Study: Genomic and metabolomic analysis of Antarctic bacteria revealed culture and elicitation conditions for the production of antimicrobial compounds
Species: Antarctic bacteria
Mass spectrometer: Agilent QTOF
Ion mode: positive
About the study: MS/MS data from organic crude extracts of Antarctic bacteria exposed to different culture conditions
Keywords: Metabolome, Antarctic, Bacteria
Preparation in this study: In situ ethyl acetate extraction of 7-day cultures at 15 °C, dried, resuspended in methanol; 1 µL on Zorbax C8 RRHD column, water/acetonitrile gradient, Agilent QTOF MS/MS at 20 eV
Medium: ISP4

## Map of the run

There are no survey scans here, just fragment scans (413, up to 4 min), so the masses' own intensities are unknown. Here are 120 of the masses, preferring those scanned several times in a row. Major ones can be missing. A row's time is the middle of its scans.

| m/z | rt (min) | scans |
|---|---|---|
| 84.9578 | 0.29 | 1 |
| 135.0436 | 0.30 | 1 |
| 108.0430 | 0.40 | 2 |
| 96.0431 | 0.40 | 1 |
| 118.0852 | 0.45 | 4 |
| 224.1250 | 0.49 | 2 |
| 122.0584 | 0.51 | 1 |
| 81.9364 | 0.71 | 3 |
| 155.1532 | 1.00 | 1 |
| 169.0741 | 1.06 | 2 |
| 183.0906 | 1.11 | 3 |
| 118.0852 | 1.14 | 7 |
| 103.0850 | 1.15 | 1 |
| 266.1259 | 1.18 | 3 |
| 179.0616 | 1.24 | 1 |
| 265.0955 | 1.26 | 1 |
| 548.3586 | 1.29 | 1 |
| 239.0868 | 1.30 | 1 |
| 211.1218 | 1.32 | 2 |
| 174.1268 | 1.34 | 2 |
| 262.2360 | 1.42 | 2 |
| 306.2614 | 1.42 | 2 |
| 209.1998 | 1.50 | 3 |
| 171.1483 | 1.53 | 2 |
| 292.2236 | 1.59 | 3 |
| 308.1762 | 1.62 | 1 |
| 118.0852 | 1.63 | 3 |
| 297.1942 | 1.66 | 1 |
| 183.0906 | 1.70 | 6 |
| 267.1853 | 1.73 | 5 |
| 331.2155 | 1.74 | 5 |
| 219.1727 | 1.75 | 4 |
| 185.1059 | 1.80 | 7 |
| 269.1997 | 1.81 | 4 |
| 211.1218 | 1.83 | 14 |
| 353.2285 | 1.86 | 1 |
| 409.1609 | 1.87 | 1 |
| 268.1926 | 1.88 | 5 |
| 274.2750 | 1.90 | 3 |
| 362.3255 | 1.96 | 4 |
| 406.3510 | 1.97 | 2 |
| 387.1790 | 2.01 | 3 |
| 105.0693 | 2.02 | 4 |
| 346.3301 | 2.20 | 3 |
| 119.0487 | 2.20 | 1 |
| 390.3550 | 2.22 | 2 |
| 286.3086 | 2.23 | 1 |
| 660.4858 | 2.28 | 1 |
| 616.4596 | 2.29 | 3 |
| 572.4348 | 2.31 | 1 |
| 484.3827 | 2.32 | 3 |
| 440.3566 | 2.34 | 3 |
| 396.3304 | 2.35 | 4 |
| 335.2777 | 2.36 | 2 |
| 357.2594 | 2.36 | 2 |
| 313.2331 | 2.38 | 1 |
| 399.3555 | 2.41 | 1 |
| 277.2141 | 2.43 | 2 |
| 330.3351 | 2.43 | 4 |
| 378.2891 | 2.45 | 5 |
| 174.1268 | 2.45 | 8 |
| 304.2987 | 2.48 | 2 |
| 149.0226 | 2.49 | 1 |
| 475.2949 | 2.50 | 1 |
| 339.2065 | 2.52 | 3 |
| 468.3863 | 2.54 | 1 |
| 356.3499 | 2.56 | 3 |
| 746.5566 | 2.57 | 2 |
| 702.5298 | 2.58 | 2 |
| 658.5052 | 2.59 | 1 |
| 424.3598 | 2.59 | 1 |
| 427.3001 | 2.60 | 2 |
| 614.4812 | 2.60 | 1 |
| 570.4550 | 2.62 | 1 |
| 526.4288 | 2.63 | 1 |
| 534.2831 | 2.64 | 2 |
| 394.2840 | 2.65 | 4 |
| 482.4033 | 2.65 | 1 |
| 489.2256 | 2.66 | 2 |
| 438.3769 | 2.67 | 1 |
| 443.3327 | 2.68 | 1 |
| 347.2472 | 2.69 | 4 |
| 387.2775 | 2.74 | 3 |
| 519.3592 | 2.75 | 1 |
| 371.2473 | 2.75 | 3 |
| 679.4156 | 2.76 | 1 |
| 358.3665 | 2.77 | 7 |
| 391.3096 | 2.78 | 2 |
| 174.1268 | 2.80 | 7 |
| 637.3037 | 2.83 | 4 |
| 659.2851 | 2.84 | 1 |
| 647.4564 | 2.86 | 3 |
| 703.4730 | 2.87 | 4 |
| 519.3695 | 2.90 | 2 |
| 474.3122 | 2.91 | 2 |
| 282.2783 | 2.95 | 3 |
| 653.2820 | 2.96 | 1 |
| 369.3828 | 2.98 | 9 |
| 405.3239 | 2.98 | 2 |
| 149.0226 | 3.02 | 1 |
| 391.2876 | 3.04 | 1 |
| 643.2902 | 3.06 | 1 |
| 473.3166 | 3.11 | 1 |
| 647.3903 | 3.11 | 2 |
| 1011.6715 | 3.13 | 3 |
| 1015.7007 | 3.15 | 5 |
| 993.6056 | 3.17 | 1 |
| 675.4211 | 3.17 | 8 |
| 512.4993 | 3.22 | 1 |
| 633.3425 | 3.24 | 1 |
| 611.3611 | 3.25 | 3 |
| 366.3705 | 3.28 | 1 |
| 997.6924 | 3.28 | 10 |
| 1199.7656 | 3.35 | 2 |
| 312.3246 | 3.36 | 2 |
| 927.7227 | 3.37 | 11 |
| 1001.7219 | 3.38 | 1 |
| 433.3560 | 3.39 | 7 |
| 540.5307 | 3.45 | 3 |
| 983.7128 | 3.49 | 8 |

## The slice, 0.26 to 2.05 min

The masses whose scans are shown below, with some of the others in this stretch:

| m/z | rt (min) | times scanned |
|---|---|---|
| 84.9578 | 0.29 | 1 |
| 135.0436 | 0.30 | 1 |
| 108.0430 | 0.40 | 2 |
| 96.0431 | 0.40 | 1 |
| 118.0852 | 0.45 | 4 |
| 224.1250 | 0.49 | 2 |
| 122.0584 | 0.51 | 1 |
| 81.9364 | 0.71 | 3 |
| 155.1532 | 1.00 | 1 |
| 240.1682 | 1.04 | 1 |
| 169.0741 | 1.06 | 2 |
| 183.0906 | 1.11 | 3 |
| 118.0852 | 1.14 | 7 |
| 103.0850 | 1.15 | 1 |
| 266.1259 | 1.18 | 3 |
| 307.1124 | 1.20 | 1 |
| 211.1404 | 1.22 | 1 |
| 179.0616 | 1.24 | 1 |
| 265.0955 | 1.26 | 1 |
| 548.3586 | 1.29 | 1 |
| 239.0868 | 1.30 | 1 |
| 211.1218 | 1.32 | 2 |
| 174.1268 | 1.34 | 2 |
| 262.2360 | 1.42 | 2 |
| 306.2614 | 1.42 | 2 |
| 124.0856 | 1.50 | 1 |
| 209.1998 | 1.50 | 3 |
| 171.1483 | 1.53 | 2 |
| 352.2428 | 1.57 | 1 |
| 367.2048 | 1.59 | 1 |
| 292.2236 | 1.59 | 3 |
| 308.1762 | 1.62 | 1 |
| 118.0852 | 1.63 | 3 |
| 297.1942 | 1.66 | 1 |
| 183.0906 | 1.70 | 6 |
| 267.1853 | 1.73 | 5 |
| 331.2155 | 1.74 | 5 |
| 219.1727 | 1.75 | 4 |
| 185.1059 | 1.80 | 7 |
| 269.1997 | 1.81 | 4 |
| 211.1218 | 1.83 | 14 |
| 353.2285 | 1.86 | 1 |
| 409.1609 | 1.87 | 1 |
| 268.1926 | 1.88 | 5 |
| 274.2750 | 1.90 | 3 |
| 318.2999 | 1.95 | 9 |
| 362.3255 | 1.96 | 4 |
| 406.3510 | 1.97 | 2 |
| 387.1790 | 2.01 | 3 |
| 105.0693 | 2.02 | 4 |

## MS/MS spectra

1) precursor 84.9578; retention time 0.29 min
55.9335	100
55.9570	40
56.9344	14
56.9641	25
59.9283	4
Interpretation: Likely inorganic or metal-containing ion.

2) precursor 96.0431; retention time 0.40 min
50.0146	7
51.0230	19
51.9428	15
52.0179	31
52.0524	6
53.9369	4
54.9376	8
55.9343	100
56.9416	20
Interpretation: Tentative composition C5H6NO+. Much of the strong signal is not assigned to this ion.

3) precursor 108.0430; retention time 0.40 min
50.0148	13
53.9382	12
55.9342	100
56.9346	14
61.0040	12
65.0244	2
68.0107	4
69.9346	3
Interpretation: Composition C6H6NO+; not identified further. This scan alone may not settle the call. Much of the strong signal is not assigned to this ion.

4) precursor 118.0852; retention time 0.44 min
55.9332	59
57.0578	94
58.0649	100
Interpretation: Composition C5H12NO2+; not identified further. Likely class: Carboxylic acids and derivatives.
Fragment ions: 58.0649 C3H8N+ (C2H4O2 lost)

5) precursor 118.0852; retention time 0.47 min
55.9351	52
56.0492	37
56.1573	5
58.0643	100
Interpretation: Composition C5H12NO2+; not identified further.
Fragment ions: 56.0492 C3H6N+ (C2H6O2 lost) | 58.0643 C3H8N+ (C2H4O2 lost)

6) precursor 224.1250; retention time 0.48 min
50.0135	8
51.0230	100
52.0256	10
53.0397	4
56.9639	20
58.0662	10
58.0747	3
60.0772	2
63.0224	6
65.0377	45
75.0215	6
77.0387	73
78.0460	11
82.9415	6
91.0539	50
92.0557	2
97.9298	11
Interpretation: Tentative composition C12H18NO3+. This scan alone may not settle the call.
Fragment ions: 51.0230 C4H3+ (C8H15NO3 lost) | 58.0662 C3H8N+ (C9H10O3 lost) | 63.0224 C5H3+ (C7H15NO3 lost) | 65.0377 C5H5+ (C7H13NO3 lost) | 77.0387 C6H5+ (C6H13NO3 lost) | 91.0539 C7H7+ (C5H11NO3 lost)

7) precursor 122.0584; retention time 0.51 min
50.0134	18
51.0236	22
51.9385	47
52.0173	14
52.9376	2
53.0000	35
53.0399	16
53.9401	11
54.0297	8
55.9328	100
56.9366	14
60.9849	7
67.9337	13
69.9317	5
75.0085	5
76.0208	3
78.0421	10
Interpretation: Tentative composition C7H8NO+. This scan alone may not settle the call. Much of the strong signal is not assigned to this ion.

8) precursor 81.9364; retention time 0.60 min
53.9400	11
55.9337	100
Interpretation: Likely inorganic or metal-containing ion.

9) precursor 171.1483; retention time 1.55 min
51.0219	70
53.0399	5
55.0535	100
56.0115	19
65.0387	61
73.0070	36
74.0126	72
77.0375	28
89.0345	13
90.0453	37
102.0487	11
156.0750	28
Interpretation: Ion C9H19N2O+, likely [M+H]+ of C9H18N2O; structure open. This scan alone may not settle the call.
Fragment ions: 51.0219 C4H3+ | 53.0399 C4H5+ (C5H14N2O lost) | 55.0535 C4H7+ (C5H12N2O lost) | 56.0115 C2H2NO+ (C7H17N lost) | 65.0387 C5H5+ | 77.0375 C6H5+

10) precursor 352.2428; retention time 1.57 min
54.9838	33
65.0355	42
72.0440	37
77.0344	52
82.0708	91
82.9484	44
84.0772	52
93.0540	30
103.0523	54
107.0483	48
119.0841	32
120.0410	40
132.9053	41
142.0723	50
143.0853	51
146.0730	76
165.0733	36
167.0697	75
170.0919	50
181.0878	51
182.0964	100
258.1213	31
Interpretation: Small ions: 143.0853 C11H11+, 93.0540 C3H9O3+, 72.0440 C3H6NO+. Formula: undetermined. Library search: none.

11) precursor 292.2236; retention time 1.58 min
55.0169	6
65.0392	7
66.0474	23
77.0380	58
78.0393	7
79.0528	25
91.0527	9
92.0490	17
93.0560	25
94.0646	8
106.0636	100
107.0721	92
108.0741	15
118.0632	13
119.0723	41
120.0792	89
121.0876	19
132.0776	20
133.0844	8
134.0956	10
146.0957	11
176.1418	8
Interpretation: Small ions: 65.0392 C5H5+, 55.0169 C3H3O+. Candidate ion formulas, none certain: C18H30NO2+, score 0.26. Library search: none.

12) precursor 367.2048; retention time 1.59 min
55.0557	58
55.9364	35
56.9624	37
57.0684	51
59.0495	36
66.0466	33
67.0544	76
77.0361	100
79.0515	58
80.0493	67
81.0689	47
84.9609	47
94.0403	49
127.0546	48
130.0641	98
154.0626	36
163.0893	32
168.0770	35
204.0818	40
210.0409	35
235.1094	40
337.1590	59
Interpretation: Small ions: 127.0546 C10H7+, 67.0544 C5H7+, 59.0495 C3H7O+, 57.0684 C4H9+. Formula: undetermined. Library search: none.

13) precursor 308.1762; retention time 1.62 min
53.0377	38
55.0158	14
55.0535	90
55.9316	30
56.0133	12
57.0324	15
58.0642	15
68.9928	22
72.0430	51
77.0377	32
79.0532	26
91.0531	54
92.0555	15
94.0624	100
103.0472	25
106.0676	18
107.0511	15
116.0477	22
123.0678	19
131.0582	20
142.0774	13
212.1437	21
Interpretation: Small ions: 72.0430 C3H6NO+, 58.0642 C3H8N+, 57.0324 C3H5O+, 56.0133 C2H2NO+, 55.0535 C4H7+. Formula: undetermined. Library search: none.

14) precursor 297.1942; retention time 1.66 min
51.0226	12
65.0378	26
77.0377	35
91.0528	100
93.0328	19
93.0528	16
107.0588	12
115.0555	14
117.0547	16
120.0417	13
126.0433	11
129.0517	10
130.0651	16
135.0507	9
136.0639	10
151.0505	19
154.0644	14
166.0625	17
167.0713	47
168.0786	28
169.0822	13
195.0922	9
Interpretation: Ion C19H25N2O+, likely [M+H]+ of C19H24N2O; structure open. This scan alone may not settle the call.
Fragment ions: 51.0226 C4H3+ | 65.0378 C5H5+ | 77.0377 C6H5+ | 91.0528 C7H7+ | 93.0328 C6H5O+ | 107.0588 C6H7N2+ (C13H18O lost) | 130.0651 C9H8N+ (C10H17NO lost) | 154.0644 C11H8N+ (C8H17NO lost) | 168.0786 C12H10N+ (C7H15NO lost) | 195.0922 C13H11N2+ (C6H14O lost)

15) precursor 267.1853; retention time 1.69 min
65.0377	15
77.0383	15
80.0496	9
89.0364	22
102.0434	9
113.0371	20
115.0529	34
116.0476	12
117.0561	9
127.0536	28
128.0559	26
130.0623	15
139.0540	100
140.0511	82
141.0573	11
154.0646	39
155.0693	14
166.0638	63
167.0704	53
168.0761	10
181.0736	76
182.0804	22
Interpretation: Probably not a sample metabolite as such: calcium adduct ion, CaC14H29NO+.

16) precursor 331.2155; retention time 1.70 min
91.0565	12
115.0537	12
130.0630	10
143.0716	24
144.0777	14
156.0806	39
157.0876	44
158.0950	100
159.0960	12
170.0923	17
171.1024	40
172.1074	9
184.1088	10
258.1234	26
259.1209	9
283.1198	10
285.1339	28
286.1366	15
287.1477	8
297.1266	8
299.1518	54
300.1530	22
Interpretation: Tentatively CN1C(=CC2=[N+](C)c3ccccc3C2(C)C)C(C)(C)c2ccccc21 (C23H27N2, [M]+).
Chance of each structure for C23H27N2 [M]+: CN1C(=CC2=[N+](C)c3ccccc3C2(C)C)C(C)(C)c2ccccc21 60% | something else 40%
Fragment ions: 115.0537 C9H7+ | 156.0806 C11H10N+ (C12H17N lost) | 158.0950 C11H12N+ (C12H15N lost) | 259.1209 C18H15N2+ (C5H12 lost)

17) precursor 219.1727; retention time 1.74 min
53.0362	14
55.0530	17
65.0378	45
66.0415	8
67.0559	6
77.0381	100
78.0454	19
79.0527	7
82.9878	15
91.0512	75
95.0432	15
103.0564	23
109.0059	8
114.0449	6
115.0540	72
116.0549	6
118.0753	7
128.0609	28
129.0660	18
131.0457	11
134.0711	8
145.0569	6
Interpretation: Ion C15H23O+, likely [M+H]+ of C15H22O; structure open. This scan alone may not settle the call.
Fragment ions: 55.0530 C4H7+ (C11H16O lost) | 65.0378 C5H5+ (C10H18O lost) | 77.0381 C6H5+ (C9H18O lost) | 79.0527 C6H7+ (C9H16O lost) | 115.0540 C9H7+

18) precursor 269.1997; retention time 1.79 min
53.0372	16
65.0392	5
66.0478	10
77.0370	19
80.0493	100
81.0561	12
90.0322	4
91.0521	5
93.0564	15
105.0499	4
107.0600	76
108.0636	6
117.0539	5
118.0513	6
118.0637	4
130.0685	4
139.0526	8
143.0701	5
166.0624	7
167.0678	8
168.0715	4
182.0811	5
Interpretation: [M+H]+ of C18H24N2, probably 6PPD, CC(C)CC(C)Nc1ccc(Nc2ccccc2)cc1.
Chance of each structure for C18H24N2 [M+H]+: 6PPD, CC(C)CC(C)Nc1ccc(Nc2ccccc2)cc1 87% | 4-N-hexan-2-yl-1-N-phenylbenzene-1,4-diamine, CCCCC(C)Nc1ccc(Nc2ccccc2)cc1 4% | something else 9%
Fragment ions: 53.0372 C4H5+ | 65.0392 C5H5+ | 77.0370 C6H5+ phenyl | 80.0493 C5H6N+ (C13H19N lost) | 90.0322 C6H4N+ (C12H21N lost) | 107.0600 C6H7N2+ (C12H18 lost) | 118.0637 C8H8N+ (C10H17N lost) | 139.0526 C11H7+ (C7H18N2 lost)

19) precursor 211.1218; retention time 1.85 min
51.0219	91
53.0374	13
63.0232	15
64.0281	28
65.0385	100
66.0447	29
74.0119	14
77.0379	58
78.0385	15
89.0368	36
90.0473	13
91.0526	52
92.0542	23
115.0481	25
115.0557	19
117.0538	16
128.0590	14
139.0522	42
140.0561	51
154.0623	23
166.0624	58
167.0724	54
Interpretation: Ion C14H15N2+, likely [M+H]+ of C14H14N2; structure open. This scan alone may not settle the call.
Chance of each structure for C14H14N2 [M+H]+: N,N-diphenylaziridin-1-amine, c1ccc(N(c2ccccc2)N2CC2)cc1 6% | 2-ethenyl-1,1-diphenylhydrazine, C=CNN(c1ccccc1)c1ccccc1 4% | something else 90%
Fragment ions: 51.0219 C4H3+ (C10H12N2 lost) | 53.0374 C4H5+ (C10H10N2 lost) | 63.0232 C5H3+ (C9H12N2 lost) | 65.0385 C5H5+ (C9H10N2 lost) | 77.0379 C6H5+ (C8H10N2 lost) | 89.0368 C7H5+ (C7H10N2 lost) | 91.0526 C7H7+ (C7H8N2 lost) | 139.0522 C11H7+ (C3H8N2 lost)

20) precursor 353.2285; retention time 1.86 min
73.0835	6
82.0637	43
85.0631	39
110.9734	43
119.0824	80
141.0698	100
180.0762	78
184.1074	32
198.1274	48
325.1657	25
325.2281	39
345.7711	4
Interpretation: Tentative composition C20H33O5+. This scan alone may not settle the call.

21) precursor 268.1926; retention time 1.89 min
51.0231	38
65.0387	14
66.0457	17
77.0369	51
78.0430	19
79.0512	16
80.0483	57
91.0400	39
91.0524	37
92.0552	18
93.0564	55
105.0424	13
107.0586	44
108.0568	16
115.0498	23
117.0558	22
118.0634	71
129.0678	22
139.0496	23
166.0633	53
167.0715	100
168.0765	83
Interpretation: Small ions: 65.0387 C5H5+, 51.0231 C4H3+. Formula: undetermined. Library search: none.

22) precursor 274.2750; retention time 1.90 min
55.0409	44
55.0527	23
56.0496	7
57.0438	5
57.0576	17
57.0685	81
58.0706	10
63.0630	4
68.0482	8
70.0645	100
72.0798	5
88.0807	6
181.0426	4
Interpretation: [M+H]+ of C16H35NO2; probably Lauryldiethanolamine, CCCCCCCCCCCCN(CCO)CCO or a near isomer. Likely class: Organonitrogen compounds.
Fragment ions: 55.0527 C4H7+ | 56.0496 C3H6N+ | 57.0685 C4H9+ | 68.0482 C4H6N+ | 70.0645 C4H8N+ | 72.0798 C4H10N+

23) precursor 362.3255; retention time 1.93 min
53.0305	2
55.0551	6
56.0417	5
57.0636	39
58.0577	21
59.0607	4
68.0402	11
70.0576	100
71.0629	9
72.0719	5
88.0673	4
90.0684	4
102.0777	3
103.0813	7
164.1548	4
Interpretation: Composition C20H44NO4+; not identified further. This scan alone may not settle the call. Much of the strong signal is not assigned to this ion.

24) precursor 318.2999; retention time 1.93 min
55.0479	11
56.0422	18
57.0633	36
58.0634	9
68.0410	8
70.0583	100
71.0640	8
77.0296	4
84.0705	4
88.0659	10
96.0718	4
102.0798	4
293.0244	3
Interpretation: Tentative composition C18H40NO3+. This scan alone may not settle the call. Much of the strong signal is not assigned to this ion.

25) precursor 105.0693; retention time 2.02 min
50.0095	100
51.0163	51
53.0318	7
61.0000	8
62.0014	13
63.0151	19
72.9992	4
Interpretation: Composition C8H9+; not identified further. Much of the strong signal is not assigned to this ion.

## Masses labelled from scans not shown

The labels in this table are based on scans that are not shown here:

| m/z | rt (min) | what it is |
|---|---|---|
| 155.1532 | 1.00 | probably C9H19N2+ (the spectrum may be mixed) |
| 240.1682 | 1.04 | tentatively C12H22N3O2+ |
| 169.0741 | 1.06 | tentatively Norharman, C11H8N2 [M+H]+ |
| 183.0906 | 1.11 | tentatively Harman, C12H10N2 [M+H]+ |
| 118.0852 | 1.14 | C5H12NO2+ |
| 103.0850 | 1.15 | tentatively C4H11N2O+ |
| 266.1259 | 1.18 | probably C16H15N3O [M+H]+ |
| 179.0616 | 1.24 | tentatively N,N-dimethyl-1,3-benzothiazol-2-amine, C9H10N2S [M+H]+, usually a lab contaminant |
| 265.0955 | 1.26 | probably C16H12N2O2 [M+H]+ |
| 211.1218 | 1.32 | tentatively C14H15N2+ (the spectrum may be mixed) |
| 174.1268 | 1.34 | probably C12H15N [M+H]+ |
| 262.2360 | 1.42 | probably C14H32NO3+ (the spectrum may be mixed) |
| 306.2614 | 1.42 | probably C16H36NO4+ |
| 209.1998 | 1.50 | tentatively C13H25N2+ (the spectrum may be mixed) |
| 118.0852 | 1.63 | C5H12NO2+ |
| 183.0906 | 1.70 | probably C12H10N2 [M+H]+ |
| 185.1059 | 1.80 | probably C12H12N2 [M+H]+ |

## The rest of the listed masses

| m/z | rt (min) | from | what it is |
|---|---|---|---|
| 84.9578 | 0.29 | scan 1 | probably an inorganic or metal-containing ion |
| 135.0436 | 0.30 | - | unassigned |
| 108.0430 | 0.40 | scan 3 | probably C6H6NO+ (the spectrum may be mixed) |
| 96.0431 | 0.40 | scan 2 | tentatively C5H6NO+ (the spectrum may be mixed) |
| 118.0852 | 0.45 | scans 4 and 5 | C5H12NO2+ |
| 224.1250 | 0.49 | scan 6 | tentatively C12H18NO3+ |
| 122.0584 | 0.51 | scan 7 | tentatively C7H8NO+ (the spectrum may be mixed) |
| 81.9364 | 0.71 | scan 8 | probably an inorganic or metal-containing ion |
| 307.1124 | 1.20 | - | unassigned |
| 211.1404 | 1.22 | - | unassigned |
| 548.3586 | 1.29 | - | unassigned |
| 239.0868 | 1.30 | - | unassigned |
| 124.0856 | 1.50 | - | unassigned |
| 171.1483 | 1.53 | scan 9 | probably C9H18N2O [M+H]+ |
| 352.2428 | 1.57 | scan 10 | unassigned |
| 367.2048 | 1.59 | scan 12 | unassigned |
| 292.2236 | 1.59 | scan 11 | unassigned |
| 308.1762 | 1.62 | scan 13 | unassigned |
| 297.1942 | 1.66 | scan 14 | probably C19H24N2O [M+H]+ |
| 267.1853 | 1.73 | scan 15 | probably a calcium adduct ion |
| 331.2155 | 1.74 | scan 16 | tentatively CN1C(=CC2=[N+](C)c3ccccc3C2(C)C)C(C)(C)c2ccccc21, C23H27N2 [M]+, usually a lab contaminant |
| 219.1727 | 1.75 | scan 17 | probably C15H22O [M+H]+ |
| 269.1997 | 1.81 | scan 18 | likely 6PPD, C18H24N2 [M+H]+, usually a lab contaminant |
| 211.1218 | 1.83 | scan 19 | probably C14H14N2 [M+H]+ |
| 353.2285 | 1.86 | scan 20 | tentatively C20H33O5+ |
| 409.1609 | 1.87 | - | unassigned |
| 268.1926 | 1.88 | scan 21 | unassigned |
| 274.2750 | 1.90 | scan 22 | likely Lauryldiethanolamine or an isomer, C16H35NO2 [M+H]+, usually a lab contaminant |
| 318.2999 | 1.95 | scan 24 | tentatively C18H40NO3+ (the spectrum may be mixed) |
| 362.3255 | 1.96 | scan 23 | probably C20H44NO4+ (the spectrum may be mixed) |
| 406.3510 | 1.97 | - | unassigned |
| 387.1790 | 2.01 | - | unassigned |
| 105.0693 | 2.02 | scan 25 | probably C8H9+ (the spectrum may be mixed) |